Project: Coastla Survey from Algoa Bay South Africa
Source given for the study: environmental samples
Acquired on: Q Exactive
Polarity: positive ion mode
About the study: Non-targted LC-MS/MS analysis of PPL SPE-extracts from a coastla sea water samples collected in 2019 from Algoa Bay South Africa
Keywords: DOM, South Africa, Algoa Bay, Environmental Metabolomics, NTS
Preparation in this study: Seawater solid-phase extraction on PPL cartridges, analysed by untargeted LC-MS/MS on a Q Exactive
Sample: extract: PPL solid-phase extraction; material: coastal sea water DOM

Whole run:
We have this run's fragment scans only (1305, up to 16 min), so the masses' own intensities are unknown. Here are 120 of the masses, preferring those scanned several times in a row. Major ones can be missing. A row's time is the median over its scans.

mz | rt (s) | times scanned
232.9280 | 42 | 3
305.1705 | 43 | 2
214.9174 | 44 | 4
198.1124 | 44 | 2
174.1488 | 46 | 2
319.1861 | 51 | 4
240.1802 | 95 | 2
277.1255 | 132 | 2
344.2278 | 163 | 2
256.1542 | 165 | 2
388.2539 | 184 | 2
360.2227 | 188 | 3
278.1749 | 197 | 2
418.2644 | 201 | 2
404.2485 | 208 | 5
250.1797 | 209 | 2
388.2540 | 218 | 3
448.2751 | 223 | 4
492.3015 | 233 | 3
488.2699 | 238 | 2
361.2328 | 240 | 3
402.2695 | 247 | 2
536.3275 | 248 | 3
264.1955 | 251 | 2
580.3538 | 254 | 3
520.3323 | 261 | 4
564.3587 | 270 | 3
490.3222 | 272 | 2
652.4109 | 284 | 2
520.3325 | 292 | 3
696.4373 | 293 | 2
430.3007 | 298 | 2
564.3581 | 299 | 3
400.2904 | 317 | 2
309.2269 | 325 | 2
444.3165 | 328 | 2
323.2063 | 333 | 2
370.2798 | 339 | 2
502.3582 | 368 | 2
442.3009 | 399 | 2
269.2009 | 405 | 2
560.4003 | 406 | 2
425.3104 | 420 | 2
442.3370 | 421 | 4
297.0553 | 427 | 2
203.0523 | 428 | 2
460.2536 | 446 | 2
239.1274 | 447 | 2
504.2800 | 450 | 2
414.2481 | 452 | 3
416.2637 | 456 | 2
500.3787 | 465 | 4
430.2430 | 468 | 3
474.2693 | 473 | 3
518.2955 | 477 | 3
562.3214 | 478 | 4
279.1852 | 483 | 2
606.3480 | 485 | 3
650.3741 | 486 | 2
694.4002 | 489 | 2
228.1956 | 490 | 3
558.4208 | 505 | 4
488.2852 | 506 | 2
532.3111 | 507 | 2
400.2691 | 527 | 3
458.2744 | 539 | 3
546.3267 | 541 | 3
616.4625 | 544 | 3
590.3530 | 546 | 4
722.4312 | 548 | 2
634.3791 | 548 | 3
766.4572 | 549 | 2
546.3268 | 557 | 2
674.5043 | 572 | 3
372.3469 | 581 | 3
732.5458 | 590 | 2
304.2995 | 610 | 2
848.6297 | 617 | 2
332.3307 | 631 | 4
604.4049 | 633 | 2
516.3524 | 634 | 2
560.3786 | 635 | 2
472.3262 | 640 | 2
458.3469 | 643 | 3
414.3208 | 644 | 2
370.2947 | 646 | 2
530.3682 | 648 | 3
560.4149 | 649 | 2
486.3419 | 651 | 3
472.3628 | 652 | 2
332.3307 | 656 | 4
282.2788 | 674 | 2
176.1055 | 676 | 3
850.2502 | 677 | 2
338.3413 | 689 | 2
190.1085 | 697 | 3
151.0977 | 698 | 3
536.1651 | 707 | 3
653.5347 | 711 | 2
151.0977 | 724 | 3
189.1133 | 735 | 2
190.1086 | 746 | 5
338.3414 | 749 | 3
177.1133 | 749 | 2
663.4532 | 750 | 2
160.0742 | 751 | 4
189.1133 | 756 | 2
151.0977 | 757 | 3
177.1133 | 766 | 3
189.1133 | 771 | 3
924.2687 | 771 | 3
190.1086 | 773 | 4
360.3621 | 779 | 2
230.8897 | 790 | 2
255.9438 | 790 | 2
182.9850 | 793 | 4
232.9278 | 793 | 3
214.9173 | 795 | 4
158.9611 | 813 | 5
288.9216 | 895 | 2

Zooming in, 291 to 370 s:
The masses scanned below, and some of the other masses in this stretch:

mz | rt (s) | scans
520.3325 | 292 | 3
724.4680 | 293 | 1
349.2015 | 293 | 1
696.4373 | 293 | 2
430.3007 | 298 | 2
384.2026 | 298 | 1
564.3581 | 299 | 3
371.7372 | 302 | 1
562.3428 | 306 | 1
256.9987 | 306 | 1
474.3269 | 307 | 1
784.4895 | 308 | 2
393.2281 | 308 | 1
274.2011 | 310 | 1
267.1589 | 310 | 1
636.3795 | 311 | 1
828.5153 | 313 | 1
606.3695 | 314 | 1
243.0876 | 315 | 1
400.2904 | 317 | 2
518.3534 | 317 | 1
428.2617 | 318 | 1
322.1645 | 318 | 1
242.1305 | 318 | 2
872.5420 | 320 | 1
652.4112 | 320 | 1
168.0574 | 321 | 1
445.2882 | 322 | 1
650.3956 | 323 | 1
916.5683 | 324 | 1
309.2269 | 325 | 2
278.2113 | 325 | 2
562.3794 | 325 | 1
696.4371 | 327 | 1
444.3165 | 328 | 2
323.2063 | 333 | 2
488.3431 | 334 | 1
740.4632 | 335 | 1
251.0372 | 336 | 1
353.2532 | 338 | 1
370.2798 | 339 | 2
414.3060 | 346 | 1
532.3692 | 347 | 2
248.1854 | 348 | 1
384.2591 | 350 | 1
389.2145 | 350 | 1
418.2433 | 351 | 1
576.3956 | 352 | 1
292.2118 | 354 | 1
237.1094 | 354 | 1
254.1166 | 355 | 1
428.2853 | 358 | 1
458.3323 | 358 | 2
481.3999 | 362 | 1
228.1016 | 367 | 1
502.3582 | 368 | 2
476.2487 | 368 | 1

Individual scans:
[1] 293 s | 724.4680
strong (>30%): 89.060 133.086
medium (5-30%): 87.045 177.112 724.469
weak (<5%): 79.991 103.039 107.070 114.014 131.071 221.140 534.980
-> Ion formula probably C32H70NO16+.
Structure candidates for C32H66O16 [M+NH4]+, most likely first:
- OCCOCCOCCOCCOCCOCCOCCOCCCCOCCOCCOCCOCCOCCOCCOCCO (in silico) (11%)
- CCOCCOCCOCCOCCOCCOCCOCCOCCOCCOCCOCCOCCOCCOCCOCCO (4%)
- something else (85%)
Fragment ions:
- m/z 724.469 precursor
- m/z 177.112 C8H17O4+
- m/z 131.071 C6H11O3+
- m/z 107.070 C4H11O3+
- m/z 89.060 C4H9O2+
- m/z 87.045 C4H7O2+

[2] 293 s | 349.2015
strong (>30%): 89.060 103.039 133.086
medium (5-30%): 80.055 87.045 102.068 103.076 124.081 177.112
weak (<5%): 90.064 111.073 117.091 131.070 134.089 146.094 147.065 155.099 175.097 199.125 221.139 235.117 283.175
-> Ion formula probably C20H29O5+.
Fragment ions:
- m/z 131.070 C6H11O3+
- m/z 103.076 C5H11O2+
- m/z 103.039 C4H7O3+
- m/z 87.045 C4H7O2+

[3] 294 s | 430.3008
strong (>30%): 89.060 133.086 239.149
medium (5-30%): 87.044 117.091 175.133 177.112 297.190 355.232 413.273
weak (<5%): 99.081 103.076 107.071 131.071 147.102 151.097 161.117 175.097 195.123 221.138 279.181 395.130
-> Ion C19H44NO9+, likely [M+NH4]+ of C19H40O9; structure open.
Fragment ions:
- m/z 355.232 C16H35O8+
- m/z 239.149 C10H23O6+
- m/z 177.112 C8H17O4+
- m/z 175.133 C9H19O3+
- m/z 151.097 C6H15O4+
- m/z 117.091 C6H13O2+
- m/z 103.076 C5H11O2+
- m/z 89.060 C4H9O2+
- m/z 87.044 C4H7O2+

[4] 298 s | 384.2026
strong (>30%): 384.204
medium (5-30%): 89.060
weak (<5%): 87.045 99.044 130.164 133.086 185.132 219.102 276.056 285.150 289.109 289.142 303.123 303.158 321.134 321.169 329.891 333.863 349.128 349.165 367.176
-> Ion formula probably C19H30NO7+. This scan alone may not settle the call.
Fragment ions:
- m/z 384.204 precursor
- m/z 367.176 C19H27O7+
- m/z 349.165 C19H25O6+
- m/z 321.134 C17H21O6+
- m/z 303.123 C17H19O5+
- m/z 289.109 C16H17O5+
- m/z 219.102 C13H15O3+
- m/z 99.044 C5H7O2+
- m/z 89.060 C4H9O2+
- m/z 87.045 C4H7O2+

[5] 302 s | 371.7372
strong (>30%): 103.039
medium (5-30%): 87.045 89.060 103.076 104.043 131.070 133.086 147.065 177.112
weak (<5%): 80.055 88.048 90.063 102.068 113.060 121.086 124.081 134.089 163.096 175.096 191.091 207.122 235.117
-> Fragments with one fitting formula: 131.070 C6H11O3+, 103.076 C5H11O2+, 103.039 C4H7O3+, 89.060 C4H9O2+, 87.045 C4H7O2+. Formula: undetermined. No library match.

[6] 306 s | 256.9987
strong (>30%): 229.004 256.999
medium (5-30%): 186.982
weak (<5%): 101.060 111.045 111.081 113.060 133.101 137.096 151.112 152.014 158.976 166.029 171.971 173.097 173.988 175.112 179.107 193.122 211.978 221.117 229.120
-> Ion C9H7Cl2N4O+, likely [M+H]+ of C9H6Cl2N4O; structure open.
Structure candidates for C9H6Cl2N4O [M+H]+, most likely first:
- 3-amino-6-(2,3-dichlorophenyl)-4H-1,2,4-triazin-5-one, Nc1nnc(-c2cccc(Cl)c2Cl)c(=O)[nH]1 (38%)
- something else (62%)
Fragment ions:
- m/z 256.999 precursor
- m/z 229.004 C8H7Cl2N4+
- m/z 211.978 C8H4Cl2N3+
- m/z 186.982 C7H5Cl2N2+
- m/z 173.988 C7H6Cl2N+
- m/z 158.976 C7H5Cl2+

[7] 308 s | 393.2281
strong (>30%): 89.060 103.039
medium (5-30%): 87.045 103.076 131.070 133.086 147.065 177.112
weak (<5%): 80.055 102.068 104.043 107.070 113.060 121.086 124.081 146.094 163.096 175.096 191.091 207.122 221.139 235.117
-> Fragments with one fitting formula: 131.070 C6H11O3+, 103.076 C5H11O2+, 103.039 C4H7O3+, 89.060 C4H9O2+, 87.045 C4H7O2+. Formula: undetermined. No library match.

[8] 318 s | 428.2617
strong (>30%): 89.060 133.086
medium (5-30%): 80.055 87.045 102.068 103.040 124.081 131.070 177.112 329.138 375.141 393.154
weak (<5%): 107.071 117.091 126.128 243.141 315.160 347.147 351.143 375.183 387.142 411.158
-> Fragments with one fitting formula: 131.070 C6H11O3+, 103.040 C4H7O3+, 89.060 C4H9O2+, 87.045 C4H7O2+. Formula candidates: C20H39NNaO7+, score 0.12. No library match.

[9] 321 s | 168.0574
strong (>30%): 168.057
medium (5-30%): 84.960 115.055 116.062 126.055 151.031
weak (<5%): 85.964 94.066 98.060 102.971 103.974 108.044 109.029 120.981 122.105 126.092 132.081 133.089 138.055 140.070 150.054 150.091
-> Composition C9H11ClN+; not identified further. May be an in-source fragment.

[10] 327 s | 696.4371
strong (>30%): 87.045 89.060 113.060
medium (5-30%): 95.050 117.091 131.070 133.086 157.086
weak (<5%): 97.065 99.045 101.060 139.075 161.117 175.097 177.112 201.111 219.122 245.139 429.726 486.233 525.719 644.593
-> Tentatively HO-PEG15-OH, OCCOCCOCCOCCOCCOCCOCCOCCOCCOCCOCCOCCOCCOCCOCCO (C30H62O16, [M+NH4]+).
Structure candidates for C30H62O16 [M+NH4]+, most likely first:
- HO-PEG15-OH, OCCOCCOCCOCCOCCOCCOCCOCCOCCOCCOCCOCCOCCOCCOCCO (54%)
- COC(COCCOCCOCCOCCOCCOCCOCCOCCOCCOCCOCCOCCOCCO)OC (in silico) (3%)
- something else (43%)
Fragment ions:
- m/z 177.112 C8H17O4+
- m/z 157.086 C8H13O3+
- m/z 131.070 C6H11O3+
- m/z 117.091 C6H13O2+
- m/z 113.060 C6H9O2+
- m/z 95.050 C6H7O+
- m/z 89.060 C4H9O2+
- m/z 87.045 C4H7O2+

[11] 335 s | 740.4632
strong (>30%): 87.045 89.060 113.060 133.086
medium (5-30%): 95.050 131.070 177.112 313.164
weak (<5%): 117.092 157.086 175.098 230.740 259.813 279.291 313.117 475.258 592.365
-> Tentatively HO-PEG16-OH, OCCOCCOCCOCCOCCOCCOCCOCCOCCOCCOCCOCCOCCOCCOCCOCCO (C32H66O17, [M+NH4]+). Likely class: Organooxygen compounds.
Structure candidates for C32H66O17 [M+NH4]+, most likely first:
- HO-PEG16-OH, OCCOCCOCCOCCOCCOCCOCCOCCOCCOCCOCCOCCOCCOCCOCCOCCO (60%)
- CCOC(O)COCCOCCOCCOCCOCCOCCOCCOCCOCCOCCOCCOCCOCCOCCO (5%)
- something else (35%)
Fragment ions:
- m/z 177.112 C8H17O4+
- m/z 175.098 C8H15O4+
- m/z 157.086 C8H13O3+
- m/z 131.070 C6H11O3+
- m/z 117.092 C6H13O2+
- m/z 113.060 C6H9O2+
- m/z 95.050 C6H7O+
- m/z 89.060 C4H9O2+
- m/z 87.045 C4H7O2+

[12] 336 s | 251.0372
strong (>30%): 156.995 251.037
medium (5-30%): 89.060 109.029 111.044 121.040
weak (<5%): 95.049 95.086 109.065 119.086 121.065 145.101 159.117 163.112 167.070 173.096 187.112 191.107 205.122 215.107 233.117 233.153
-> [M+H]+ of C12H10O4S; probably Bisphenol S, O=S(=O)(c1ccc(O)cc1)c1ccc(O)cc1 or a near isomer. Likely class: Benzene and substituted derivatives.
Structure candidates for C12H10O4S [M+H]+, most likely first:
- Bisphenol S, O=S(=O)(c1ccc(O)cc1)c1ccc(O)cc1 (49%)
- something else (51%)
Fragment ions:
- m/z 251.037 precursor
- m/z 156.995 C6H5O3S+
- m/z 111.044 C6H7O2+
- m/z 109.029 C6H5O2+

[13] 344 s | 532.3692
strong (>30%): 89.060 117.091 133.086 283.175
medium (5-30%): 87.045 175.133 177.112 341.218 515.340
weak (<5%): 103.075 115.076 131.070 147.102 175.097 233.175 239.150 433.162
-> Ion C24H54NO11+, likely [M+NH4]+ of C24H50O11; structure open. Likely class: Organooxygen compounds.
Structure candidates for C24H50O11 [M+NH4]+, most likely first:
- CC(CO)OCC(C)OCC(C)OCC(C)OCCOCCOCCOCCOCCOCCO (in silico) (16%)
- something else (84%)
Fragment ions:
- m/z 341.218 C15H33O8+
- m/z 177.112 C8H17O4+
- m/z 175.133 C9H19O3+
- m/z 117.091 C6H13O2+
- m/z 89.060 C4H9O2+
- m/z 87.045 C4H7O2+

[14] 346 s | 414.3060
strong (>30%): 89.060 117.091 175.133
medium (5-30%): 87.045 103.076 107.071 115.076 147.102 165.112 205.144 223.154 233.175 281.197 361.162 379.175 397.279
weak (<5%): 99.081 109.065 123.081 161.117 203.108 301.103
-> Ion C19H44NO8+, likely [M+NH4]+ of C19H40O8; structure open.
Structure candidates for C19H40O8 [M+NH4]+, most likely first:
- CC(CO)OCC(C)OCC(C)OCC(C)OCC(C)OCCOCCO (in silico) (12%)
- COCC(O)COC(C)COC(C)COC(C)COC(C)COC(C)CO (5%)
- OCCCOCCCOCCCOCCCOCCCOCCOCCO (in silico) (3%)
- something else (80%)
Fragment ions:
- m/z 281.197 C13H29O6+
- m/z 223.154 C10H23O5+
- m/z 205.144 C10H21O4+
- m/z 175.133 C9H19O3+
- m/z 165.112 C7H17O4+
- m/z 161.117 C8H17O3+
- m/z 147.102 C7H15O3+
- m/z 123.081 C8H11O+
- m/z 117.091 C6H13O2+
- m/z 115.076 C6H11O2+
- m/z 107.071 C4H11O3+
- m/z 103.076 C5H11O2+
- m/z 99.081 C6H11O+
- m/z 89.060 C4H9O2+
- m/z 87.045 C4H7O2+

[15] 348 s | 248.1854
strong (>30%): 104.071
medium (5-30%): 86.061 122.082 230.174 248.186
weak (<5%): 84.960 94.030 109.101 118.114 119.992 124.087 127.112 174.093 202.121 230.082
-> Tentatively N-[1,3-dihydroxy-2-(hydroxymethyl)propan-2-yl]octanamide, CCCCCCCC(=O)NC(CO)(CO)CO or a related isomer (C12H25NO4, [M+H]+). Likely class: Fatty Acyls.
Structure candidates for C12H25NO4 [M+H]+, most likely first:
- N-[1,3-dihydroxy-2-(hydroxymethyl)propan-2-yl]octanamide, CCCCCCCC(=O)NC(CO)(CO)CO (38%)
- something else (62%)
Fragment ions:
- m/z 248.186 precursor
- m/z 127.112 C8H15O+
- m/z 122.082 C4H12NO3+
- m/z 104.071 C4H10NO2+
- m/z 86.061 C4H8NO+

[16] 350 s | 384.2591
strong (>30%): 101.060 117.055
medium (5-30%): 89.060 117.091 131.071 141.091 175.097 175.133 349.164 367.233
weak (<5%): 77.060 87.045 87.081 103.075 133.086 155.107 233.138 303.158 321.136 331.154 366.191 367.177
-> Ion C17H38NO8+, likely [M+NH4]+ of C17H34O8; structure open. Likely class: Carboxylic acids and derivatives.
Fragment ions:
- m/z 367.233 C17H35O8+
- m/z 175.133 C9H19O3+
- m/z 175.097 C8H15O4+
- m/z 155.107 C9H15O2+
- m/z 141.091 C8H13O2+
- m/z 131.071 C6H11O3+
- m/z 117.091 C6H13O2+
- m/z 117.055 C5H9O3+
- m/z 101.060 C5H9O2+
- m/z 89.060 C4H9O2+

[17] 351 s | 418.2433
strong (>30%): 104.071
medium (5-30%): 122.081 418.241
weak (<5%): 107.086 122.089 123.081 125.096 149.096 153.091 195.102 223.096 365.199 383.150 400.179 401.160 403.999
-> Fragments with one fitting formula: 122.081 C4H12NO3+, 104.071 C4H10NO2+. Formula candidates: C20H36NO8+, score 0.68. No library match.

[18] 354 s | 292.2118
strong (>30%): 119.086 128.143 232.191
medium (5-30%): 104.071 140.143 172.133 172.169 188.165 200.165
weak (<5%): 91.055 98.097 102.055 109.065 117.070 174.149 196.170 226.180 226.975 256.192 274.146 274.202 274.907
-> Ion formula probably C14H30NO5+.
Fragment ions:
- m/z 232.191 C12H26NO3+
- m/z 200.165 C11H22NO2+
- m/z 188.165 C10H22NO2+
- m/z 172.169 C10H22NO+
- m/z 172.133 C9H18NO2+
- m/z 140.143 C9H18N+
- m/z 128.143 C8H18N+
- m/z 119.086 C9H11+
- m/z 104.071 C4H10NO2+
- m/z 91.055 C7H7+

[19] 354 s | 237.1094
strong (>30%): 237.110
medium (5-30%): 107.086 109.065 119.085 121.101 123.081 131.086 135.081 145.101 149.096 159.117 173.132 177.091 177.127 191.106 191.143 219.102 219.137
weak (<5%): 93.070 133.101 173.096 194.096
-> Ion formula probably C11H18NaO4+. This scan alone may not settle the call.
Fragment ions:
- m/z 237.110 precursor
- m/z 177.091 C11H13O2+
- m/z 149.096 C10H13O+
- m/z 145.101 C11H13+
- m/z 135.081 C9H11O+
- m/z 131.086 C10H11+
- m/z 123.081 C8H11O+
- m/z 121.101 C9H13+
- m/z 119.085 C9H11+
- m/z 109.065 C7H9O+
- m/z 107.086 C8H11+
- m/z 93.070 C7H9+

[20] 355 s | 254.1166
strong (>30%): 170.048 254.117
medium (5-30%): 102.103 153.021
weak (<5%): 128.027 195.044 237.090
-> Neutral formula C11H16ClN5 ([M+H]+); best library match Proguanil, SMILES CC(C)N=C(N)N=C(N)Nc1ccc(Cl)cc1. Belongs to Organonitrogen compounds.
Fragment ions:
- m/z 254.117 precursor
- m/z 237.090 C11H14ClN4+
- m/z 195.044 C8H8ClN4+
- m/z 170.048 C7H9ClN3+
- m/z 153.021 C7H6ClN2+
- m/z 128.027 C6H7ClN+
- m/z 102.103 C4H12N3+

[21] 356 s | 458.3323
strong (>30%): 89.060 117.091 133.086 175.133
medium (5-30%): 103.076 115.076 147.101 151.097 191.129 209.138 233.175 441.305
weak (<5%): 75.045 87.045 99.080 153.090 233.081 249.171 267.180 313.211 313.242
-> Ion C21H48NO9+, likely [M+NH4]+ of C21H44O9; structure open.
Structure candidates for C21H44O9 [M+NH4]+, most likely first:
- CC(CO)OCC(C)OCC(C)OCC(C)OCC(C)OCCOCCOCCO (in silico) (4%)
- CC(CO)OCC(C)OCC(C)OCC(C)OCC(C)OCC(C)OCC(O)CO (3%)
- OCCCOCCCOCCCOCCCOCCCOCCCOCC(O)CO (in silico) (3%)
- something else (90%)
Fragment ions:
- m/z 267.180 C12H27O6+
- m/z 233.175 C12H25O4+
- m/z 209.138 C9H21O5+
- m/z 191.129 C9H19O4+
- m/z 175.133 C9H19O3+
- m/z 151.097 C6H15O4+
- m/z 147.101 C7H15O3+
- m/z 117.091 C6H13O2+
- m/z 115.076 C6H11O2+
- m/z 103.076 C5H11O2+
- m/z 99.080 C6H11O+
- m/z 89.060 C4H9O2+

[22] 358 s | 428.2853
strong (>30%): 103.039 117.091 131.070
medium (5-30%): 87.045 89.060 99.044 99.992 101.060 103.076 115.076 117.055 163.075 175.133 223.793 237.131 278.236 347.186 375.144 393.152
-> Ion C19H42NO9+, likely [M+NH4]+ of C19H38O9; structure open. Likely class: Carboxylic acids and derivatives.
Fragment ions:
- m/z 175.133 C9H19O3+
- m/z 163.075 C10H11O2+
- m/z 131.070 C6H11O3+
- m/z 117.091 C6H13O2+
- m/z 117.055 C5H9O3+
- m/z 115.076 C6H11O2+
- m/z 103.076 C5H11O2+
- m/z 103.039 C4H7O3+
- m/z 101.060 C5H9O2+
- m/z 99.044 C5H7O2+
- m/z 89.060 C4H9O2+
- m/z 87.045 C4H7O2+

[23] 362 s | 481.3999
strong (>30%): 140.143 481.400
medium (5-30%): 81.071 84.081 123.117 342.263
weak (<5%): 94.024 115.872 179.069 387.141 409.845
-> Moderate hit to Bis(2,2,6,6-tetramethyl-4-piperidyl)sebacate, CC1(C)CC(OC(=O)CCCCCCCCC(=O)OC2CC(C)(C)NC(C)(C)C2)CC(C)(C)N1; C28H52N2O4 as [M+H]+. The formula is firmer than the structure. (Lipids and lipid-like molecules > Fatty Acyls).
Fragment ions:
- m/z 481.400 precursor
- m/z 140.143 C9H18N+
- m/z 123.117 C9H15+
- m/z 84.081 C5H10N+
- m/z 81.071 C6H9+

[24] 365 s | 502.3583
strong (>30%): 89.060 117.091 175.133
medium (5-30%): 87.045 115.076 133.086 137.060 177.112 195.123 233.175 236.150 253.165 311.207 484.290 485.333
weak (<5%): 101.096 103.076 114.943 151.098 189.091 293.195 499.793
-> Ion C23H52NO10+, likely [M+NH4]+ of C23H48O10; structure open. Likely class: Organooxygen compounds.
Structure candidates for C23H48O10 [M+NH4]+, most likely first:
- CC(CO)OCC(C)OCC(C)OCC(C)OCC(C)OCCOCCOCCOCCO (in silico) (13%)
- something else (87%)
Fragment ions:
- m/z 485.333 C23H49O10+
- m/z 311.207 C14H31O7+
- m/z 253.165 C11H25O6+
- m/z 236.150 C10H22NO5+
- m/z 233.175 C12H25O4+
- m/z 195.123 C8H19O5+
- m/z 177.112 C8H17O4+
- m/z 175.133 C9H19O3+
- m/z 137.060 C8H9O2+
- m/z 117.091 C6H13O2+
- m/z 115.076 C6H11O2+
- m/z 103.076 C5H11O2+
- m/z 101.096 C6H13O+
- m/z 89.060 C4H9O2+
- m/z 87.045 C4H7O2+

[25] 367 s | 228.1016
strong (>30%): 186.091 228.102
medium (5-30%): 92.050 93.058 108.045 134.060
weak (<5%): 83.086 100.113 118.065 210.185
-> Composition C14H14NO2+; not identified further.
Fragment ions:
- m/z 228.102 precursor
- m/z 186.091 C12H12NO+
- m/z 134.060 C8H8NO+
- m/z 108.045 C6H6NO+
- m/z 92.050 C6H6N+

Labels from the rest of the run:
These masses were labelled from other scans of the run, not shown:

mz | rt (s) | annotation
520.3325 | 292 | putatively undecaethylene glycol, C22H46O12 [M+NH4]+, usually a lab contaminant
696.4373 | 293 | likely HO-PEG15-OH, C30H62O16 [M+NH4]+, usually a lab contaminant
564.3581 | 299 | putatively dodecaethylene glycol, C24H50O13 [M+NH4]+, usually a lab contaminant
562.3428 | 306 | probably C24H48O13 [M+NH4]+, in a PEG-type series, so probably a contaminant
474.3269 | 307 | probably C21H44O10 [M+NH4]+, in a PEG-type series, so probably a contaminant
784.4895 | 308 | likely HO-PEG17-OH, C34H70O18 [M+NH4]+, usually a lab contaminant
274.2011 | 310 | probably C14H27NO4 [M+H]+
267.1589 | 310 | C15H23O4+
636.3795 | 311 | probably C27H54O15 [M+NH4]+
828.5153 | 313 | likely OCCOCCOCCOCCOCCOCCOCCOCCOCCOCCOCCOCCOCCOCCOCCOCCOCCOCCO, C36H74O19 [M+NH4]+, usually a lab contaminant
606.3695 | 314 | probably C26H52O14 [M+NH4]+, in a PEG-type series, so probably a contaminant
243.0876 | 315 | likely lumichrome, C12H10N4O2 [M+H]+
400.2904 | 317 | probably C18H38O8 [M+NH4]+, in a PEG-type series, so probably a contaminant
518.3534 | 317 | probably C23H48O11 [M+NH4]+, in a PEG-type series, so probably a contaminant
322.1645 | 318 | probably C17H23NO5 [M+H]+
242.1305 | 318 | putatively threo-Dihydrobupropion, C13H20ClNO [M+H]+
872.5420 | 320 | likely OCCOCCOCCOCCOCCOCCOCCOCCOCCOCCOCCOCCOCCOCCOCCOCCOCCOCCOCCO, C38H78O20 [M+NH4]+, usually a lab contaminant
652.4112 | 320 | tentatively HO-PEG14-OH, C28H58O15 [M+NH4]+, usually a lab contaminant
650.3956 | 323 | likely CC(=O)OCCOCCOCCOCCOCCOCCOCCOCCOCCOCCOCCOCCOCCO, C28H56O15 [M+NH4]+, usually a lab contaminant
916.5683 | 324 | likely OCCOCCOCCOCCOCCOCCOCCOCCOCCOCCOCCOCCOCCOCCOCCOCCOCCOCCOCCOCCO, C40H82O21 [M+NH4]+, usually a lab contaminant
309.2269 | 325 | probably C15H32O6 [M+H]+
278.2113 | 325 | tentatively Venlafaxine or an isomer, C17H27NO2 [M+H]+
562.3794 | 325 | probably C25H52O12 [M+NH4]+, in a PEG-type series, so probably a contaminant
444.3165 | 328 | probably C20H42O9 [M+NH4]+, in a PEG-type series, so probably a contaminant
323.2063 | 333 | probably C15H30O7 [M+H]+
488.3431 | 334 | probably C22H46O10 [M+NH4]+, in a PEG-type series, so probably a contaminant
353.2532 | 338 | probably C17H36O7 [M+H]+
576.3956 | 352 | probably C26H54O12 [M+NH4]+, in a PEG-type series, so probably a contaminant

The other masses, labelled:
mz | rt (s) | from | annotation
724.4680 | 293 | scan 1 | tentatively C32H70NO16+, in a PEG-type series, so probably a contaminant
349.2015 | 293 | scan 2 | tentatively C20H29O5+
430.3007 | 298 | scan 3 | probably C19H40O9 [M+NH4]+, in a PEG-type series, so probably a contaminant
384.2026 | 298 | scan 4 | tentatively C19H30NO7+
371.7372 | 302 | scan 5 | unlabelled
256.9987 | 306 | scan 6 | probably C9H6Cl2N4O [M+H]+
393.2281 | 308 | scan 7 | unlabelled
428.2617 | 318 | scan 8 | unlabelled
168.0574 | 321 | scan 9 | probably C9H11ClN+
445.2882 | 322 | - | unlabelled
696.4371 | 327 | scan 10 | tentatively HO-PEG15-OH, C30H62O16 [M+NH4]+, usually a lab contaminant
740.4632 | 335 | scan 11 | tentatively HO-PEG16-OH, C32H66O17 [M+NH4]+, usually a lab contaminant
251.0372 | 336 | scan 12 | likely Bisphenol S or an isomer, C12H10O4S [M+H]+, usually a lab contaminant
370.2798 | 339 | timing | probably [M+NH4]+ of the molecule that gives 353.2532 (C17H36O7)
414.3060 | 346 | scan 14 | probably C19H40O8 [M+NH4]+, in a PEG-type series, so probably a contaminant
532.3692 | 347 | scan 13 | probably C24H50O11 [M+NH4]+, in a PEG-type series, so probably a contaminant
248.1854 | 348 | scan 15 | tentatively N-[1,3-dihydroxy-2-(hydroxymethyl)propan-2-yl]octanamide or an isomer, C12H25NO4 [M+H]+
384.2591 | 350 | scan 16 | probably C17H34O8 [M+NH4]+
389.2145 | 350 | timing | probably [M+Na]+ of the molecule that gives 384.2591 (C17H34O8)
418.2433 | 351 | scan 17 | unlabelled
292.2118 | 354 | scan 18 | tentatively C14H30NO5+
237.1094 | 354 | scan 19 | tentatively C11H18NaO4+
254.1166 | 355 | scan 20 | putatively Proguanil, C11H16ClN5 [M+H]+
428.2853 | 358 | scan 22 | probably C19H38O9 [M+NH4]+
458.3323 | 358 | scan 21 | probably C21H44O9 [M+NH4]+, in a PEG-type series, so probably a contaminant
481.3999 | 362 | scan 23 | tentatively Bis(2,2,6,6-tetramethyl-4-piperidyl)sebacate or an isomer, C28H52N2O4 [M+H]+, usually a lab contaminant
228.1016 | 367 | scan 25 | C14H14NO2+
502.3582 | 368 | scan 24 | probably C23H48O10 [M+NH4]+, in a PEG-type series, so probably a contaminant
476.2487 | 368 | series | probably a PEG-type polymer or detergent, in a series with steps of C2H4O

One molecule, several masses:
- At 338 s, 2 masses probably come from one molecule, C17H36O7: 353.2532 [M+H]+ and 370.2798 [M+NH4]+.
- At 350 s, 2 masses probably come from one molecule, C17H34O8: 384.2591 [M+NH4]+ and 389.2145 [M+Na]+.